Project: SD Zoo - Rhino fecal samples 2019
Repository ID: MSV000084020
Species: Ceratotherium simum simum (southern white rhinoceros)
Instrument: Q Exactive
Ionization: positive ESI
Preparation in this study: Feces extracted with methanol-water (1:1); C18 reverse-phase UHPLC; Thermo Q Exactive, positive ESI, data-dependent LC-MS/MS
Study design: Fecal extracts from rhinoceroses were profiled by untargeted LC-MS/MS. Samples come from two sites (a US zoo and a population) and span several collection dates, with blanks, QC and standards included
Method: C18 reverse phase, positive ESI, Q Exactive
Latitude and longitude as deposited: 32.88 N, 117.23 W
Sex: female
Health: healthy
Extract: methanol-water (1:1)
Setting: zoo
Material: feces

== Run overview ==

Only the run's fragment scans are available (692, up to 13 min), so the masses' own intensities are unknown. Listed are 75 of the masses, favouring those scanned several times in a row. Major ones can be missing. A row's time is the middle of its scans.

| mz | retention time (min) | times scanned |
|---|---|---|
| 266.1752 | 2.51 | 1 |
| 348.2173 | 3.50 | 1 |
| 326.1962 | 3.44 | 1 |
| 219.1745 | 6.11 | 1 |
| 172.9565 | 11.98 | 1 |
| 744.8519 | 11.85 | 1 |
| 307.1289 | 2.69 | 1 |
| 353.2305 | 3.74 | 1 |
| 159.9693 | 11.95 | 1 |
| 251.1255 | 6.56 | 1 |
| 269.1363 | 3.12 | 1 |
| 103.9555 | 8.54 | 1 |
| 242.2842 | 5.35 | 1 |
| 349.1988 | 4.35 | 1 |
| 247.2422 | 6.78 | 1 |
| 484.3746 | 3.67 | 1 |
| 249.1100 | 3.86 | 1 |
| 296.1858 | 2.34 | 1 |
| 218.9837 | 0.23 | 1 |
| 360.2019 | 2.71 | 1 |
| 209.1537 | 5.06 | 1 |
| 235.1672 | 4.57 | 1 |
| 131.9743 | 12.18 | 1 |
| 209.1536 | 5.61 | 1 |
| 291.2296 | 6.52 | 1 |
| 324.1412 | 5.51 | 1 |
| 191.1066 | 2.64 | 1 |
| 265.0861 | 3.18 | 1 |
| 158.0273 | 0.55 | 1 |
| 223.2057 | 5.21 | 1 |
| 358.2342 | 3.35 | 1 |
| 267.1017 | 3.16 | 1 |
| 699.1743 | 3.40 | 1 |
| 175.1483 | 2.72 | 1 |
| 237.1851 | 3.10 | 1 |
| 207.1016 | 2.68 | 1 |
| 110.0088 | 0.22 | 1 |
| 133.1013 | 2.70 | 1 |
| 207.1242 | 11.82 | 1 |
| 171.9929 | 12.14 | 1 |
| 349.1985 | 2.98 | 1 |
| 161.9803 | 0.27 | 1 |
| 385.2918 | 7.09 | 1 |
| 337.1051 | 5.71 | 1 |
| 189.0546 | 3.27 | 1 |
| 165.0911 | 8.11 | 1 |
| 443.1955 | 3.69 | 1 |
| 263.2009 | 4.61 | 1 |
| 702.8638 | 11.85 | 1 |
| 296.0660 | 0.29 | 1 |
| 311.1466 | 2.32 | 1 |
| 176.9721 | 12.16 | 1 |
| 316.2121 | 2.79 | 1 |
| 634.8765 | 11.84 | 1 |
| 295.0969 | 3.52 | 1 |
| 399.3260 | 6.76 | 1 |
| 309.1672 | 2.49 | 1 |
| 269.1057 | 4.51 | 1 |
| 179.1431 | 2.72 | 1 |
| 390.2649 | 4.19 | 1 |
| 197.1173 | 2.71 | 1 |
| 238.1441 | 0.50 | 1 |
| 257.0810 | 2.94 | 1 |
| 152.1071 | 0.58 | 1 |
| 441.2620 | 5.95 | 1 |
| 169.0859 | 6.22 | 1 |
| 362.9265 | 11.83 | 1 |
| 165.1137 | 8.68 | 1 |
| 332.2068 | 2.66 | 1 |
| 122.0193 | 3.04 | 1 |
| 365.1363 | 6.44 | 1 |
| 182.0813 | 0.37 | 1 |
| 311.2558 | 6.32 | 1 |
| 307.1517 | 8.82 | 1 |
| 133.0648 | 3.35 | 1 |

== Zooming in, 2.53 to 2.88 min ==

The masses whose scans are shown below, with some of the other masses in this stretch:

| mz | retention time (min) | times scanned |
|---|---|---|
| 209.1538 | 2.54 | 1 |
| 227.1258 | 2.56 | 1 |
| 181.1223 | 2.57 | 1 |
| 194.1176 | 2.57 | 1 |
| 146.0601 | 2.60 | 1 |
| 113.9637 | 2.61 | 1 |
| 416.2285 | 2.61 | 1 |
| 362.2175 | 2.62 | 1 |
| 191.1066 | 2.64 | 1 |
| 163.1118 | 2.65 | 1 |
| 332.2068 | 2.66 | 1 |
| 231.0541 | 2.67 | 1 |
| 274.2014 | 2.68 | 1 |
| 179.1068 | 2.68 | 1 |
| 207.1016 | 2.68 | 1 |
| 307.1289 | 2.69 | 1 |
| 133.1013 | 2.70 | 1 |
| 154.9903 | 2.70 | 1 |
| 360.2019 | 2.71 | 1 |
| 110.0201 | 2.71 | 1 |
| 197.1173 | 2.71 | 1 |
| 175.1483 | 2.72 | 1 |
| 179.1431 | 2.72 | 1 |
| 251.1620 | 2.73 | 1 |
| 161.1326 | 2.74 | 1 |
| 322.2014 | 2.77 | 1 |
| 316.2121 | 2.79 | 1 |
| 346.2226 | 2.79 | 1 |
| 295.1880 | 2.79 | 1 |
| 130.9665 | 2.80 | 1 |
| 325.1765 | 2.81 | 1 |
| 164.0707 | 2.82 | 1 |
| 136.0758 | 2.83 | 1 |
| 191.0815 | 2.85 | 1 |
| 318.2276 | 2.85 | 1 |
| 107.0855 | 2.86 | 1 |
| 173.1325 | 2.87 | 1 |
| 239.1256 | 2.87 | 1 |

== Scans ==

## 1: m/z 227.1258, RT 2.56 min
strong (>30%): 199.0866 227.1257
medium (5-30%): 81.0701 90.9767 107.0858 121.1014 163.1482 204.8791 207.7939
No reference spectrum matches. Formula: undetermined.

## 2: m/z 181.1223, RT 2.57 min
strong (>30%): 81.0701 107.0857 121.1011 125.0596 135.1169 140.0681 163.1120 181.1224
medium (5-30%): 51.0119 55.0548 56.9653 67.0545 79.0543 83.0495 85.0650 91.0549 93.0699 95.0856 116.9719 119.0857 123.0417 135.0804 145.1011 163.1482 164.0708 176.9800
Likely formula C11H16O2 ([M+H]+, ion C11H17O2+).
Ranked candidates for C11H16O2 [M+H]+: Dihydroactinidiolide, CC1(C)CCCC2(C)OC(=O)C=C12 (0.30); 4-(4-methylpent-3-enyl)-2,3-dihydropyran-6-one, CC(C)=CCCC1=CC(=O)OCC1 (0.05); none of these (0.65)
Peaks: 181.1224: precursor; 163.1120: C11H15O+ (H2O lost); 145.1011: C11H13+ (2 H2O lost); 135.1169: C10H15+ (CH2O2 lost); 135.0804: C9H11O+ (C2H6O lost); 125.0596: C7H9O2+ (C4H8 lost); 121.1011: C9H13+ (C2H4O2 lost); 119.0857: C9H11+ (C2H6O2 lost); 107.0857: C8H11+ (C3H6O2 lost); 95.0856: C7H11+ (C4H6O2 lost); 93.0699: C7H9+ (C4H8O2 lost); 91.0549: C7H7+ (C4H10O2 lost); 85.0650: C5H9O+ (C6H8O lost); 83.0495: C5H7O+ (C6H10O lost); 81.0701: C6H9+; 79.0543: C6H7+; 67.0545: C5H7+; 55.0548: C4H7+

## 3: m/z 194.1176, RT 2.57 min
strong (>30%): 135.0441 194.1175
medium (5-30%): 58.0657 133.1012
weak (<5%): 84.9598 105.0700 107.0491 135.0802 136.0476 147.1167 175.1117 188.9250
[M]+ of C11H16NO2; best candidate, uncertain: (4-carboxyphenyl)methyl-trimethylazanium, C[N+](C)(C)Cc1ccc(C(=O)O)cc1.
Ranked candidates for C11H16NO2 [M]+: (4-carboxyphenyl)methyl-trimethylazanium, C[N+](C)(C)Cc1ccc(C(=O)O)cc1 (0.54); (3-carboxyphenyl)methyl-trimethylazanium, C[N+](C)(C)Cc1cccc(C(=O)O)c1 (0.06); none of these (0.40)
Peaks: 194.1175: precursor; 135.0802: C9H11O+ (C2H5NO lost); 135.0441: C8H7O2+ (C3H9N lost); 133.1012: C10H13+ (CH3NO2 lost); 107.0491: C7H7O+ (C4H9NO lost); 105.0700: C8H9+ (C3H7NO2 lost); 58.0657: C3H8N+

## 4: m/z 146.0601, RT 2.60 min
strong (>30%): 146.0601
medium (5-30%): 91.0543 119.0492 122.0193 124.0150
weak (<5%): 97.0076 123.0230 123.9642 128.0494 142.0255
Ion formula C9H8NO+; adduct and structure open.

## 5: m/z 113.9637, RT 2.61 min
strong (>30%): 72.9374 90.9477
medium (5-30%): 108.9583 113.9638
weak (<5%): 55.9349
Likely iron adduct ion: FeC2H4NO+.

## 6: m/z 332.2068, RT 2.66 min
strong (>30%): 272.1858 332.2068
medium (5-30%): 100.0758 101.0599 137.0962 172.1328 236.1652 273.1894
Likely formula C16H29NO6 ([M+H]+, ion C16H30NO6+).
Peaks: 332.2068: precursor; 272.1858: C14H26NO4+ (C2H4O2 lost); 236.1652: C14H22NO2+; 172.1328: C9H18NO2+; 137.0962: C9H13O+; 101.0599: C5H9O2+; 100.0758: C5H10NO+

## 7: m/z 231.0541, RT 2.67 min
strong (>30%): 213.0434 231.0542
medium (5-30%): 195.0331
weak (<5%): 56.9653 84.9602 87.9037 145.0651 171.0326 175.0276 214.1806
Reads as metal adduct ion.

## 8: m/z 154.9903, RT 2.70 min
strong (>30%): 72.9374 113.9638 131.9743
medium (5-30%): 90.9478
Reads as inorganic or metal-containing ion.

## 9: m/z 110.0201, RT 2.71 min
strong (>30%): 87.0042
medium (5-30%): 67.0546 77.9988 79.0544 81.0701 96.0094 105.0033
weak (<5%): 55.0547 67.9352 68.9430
Reads as inorganic or metal-containing ion. This scan alone may not settle the call.

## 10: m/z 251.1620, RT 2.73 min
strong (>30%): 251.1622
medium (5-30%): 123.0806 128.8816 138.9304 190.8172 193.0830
Best ion formula, uncertain: C13H24NaO3+.
Peaks: 251.1622: precursor; 193.0830: C9H14NaO3+ (C4H10 lost); 123.0806: C8H11O+

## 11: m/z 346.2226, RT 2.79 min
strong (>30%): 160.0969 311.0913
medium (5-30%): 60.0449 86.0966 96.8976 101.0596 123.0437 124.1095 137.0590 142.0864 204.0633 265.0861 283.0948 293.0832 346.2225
Best ion formula, uncertain: C17H32NO6+. This ion alone may not settle the call.
Peaks: 346.2225: precursor; 160.0969: C7H14NO3+; 142.0864: C7H12NO2+; 137.0590: C8H9O2+; 123.0437: C7H7O2+; 101.0596: C5H9O2+; 86.0966: C5H12N+; 60.0449: C2H6NO+

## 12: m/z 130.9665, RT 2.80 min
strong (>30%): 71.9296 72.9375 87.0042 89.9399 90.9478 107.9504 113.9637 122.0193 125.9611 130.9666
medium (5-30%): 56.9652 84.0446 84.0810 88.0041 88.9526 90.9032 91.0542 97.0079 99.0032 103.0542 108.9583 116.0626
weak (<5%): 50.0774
Likely iron adduct ion: FeC2H5NO2+.

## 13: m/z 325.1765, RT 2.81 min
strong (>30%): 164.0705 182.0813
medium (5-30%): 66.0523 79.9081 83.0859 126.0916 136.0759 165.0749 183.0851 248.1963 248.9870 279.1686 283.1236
Best ion formula, uncertain: C16H25N2O5+. This scan alone may not settle the call.
Peaks: 182.0813: C9H12NO3+; 164.0705: C9H10NO2+; 136.0759: C8H10NO+; 126.0916: C7H12NO+; 83.0859: C6H11+

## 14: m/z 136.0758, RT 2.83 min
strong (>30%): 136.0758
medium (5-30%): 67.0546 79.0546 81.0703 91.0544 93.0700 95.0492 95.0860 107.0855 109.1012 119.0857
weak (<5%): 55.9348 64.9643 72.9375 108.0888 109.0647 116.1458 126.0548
Ion formula C8H10NO+; adduct and structure open.
Peaks: 136.0758: precursor; 109.0647: C7H9O+ (HCN lost); 95.0492: C6H7O+ (C2H3N lost); 93.0700: C7H9+ (HNCO lost); 91.0544: C7H7+ (CH3NO lost); 81.0703: C6H9+ (C2HNO lost); 79.0546: C6H7+ (C2H3NO lost); 67.0546: C5H7+ (C3H3NO lost)

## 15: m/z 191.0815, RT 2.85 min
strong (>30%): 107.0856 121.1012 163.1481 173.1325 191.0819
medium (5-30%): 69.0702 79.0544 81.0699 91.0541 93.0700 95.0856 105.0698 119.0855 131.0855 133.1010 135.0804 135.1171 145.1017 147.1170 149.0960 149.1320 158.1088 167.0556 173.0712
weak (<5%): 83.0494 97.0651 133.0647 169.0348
Ion formula C10H11N2O2+; adduct and structure open.

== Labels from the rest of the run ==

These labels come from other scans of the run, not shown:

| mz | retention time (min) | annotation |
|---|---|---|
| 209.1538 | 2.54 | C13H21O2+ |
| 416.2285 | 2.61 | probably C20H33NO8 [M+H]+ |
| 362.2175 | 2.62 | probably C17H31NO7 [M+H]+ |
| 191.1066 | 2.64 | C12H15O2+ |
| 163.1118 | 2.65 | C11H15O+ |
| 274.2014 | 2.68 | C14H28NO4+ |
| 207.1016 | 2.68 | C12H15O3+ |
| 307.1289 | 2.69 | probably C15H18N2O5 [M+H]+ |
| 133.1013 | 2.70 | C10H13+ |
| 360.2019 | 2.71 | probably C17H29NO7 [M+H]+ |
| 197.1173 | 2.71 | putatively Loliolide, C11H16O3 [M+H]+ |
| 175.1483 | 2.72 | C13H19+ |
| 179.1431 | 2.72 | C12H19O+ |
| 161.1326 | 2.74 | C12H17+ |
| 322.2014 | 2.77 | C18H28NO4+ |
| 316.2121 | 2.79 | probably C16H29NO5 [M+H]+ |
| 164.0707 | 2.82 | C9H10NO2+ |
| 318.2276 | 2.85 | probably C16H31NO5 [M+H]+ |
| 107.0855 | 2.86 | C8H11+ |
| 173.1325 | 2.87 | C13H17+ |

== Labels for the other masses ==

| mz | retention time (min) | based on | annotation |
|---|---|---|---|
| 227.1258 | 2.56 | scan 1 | unknown |
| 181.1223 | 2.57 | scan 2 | probably C11H16O2 [M+H]+ |
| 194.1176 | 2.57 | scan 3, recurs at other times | tentatively (4-carboxyphenyl)methyl-trimethylazanium, C11H16NO2 [M]+, usually a lab contaminant (perhaps background, or a peak's tail) |
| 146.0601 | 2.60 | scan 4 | probably C9H8NO+ |
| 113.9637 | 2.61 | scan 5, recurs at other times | probably an iron adduct ion (perhaps background, or a peak's tail) |
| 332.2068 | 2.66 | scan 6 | probably C16H29NO6 [M+H]+ |
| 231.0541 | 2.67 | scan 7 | probably a metal adduct ion |
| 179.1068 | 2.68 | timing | probably [M+H-H2O]+ of the molecule that gives 197.1173 (putatively Loliolide) |
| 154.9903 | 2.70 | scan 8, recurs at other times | probably an inorganic or metal-containing ion (perhaps background, or a peak's tail) |
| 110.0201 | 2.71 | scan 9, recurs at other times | probably an inorganic or metal-containing ion (perhaps background, or a peak's tail) |
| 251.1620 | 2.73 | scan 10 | tentatively C13H24NaO3+ |
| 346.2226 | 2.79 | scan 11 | tentatively C17H32NO6+ |
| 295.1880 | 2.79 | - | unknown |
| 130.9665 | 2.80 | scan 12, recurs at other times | probably an iron adduct ion (perhaps background, or a peak's tail) |
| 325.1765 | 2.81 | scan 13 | tentatively C16H25N2O5+ |
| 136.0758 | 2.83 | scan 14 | C8H10NO+ |
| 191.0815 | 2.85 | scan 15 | probably C10H11N2O2+ |
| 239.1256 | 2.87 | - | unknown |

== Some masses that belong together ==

- At 2.71 min, 2 masses probably come from one molecule, putatively Loliolide (C11H16O3): 197.1173 [M+H]+ and 179.1068 [M+H-H2O]+.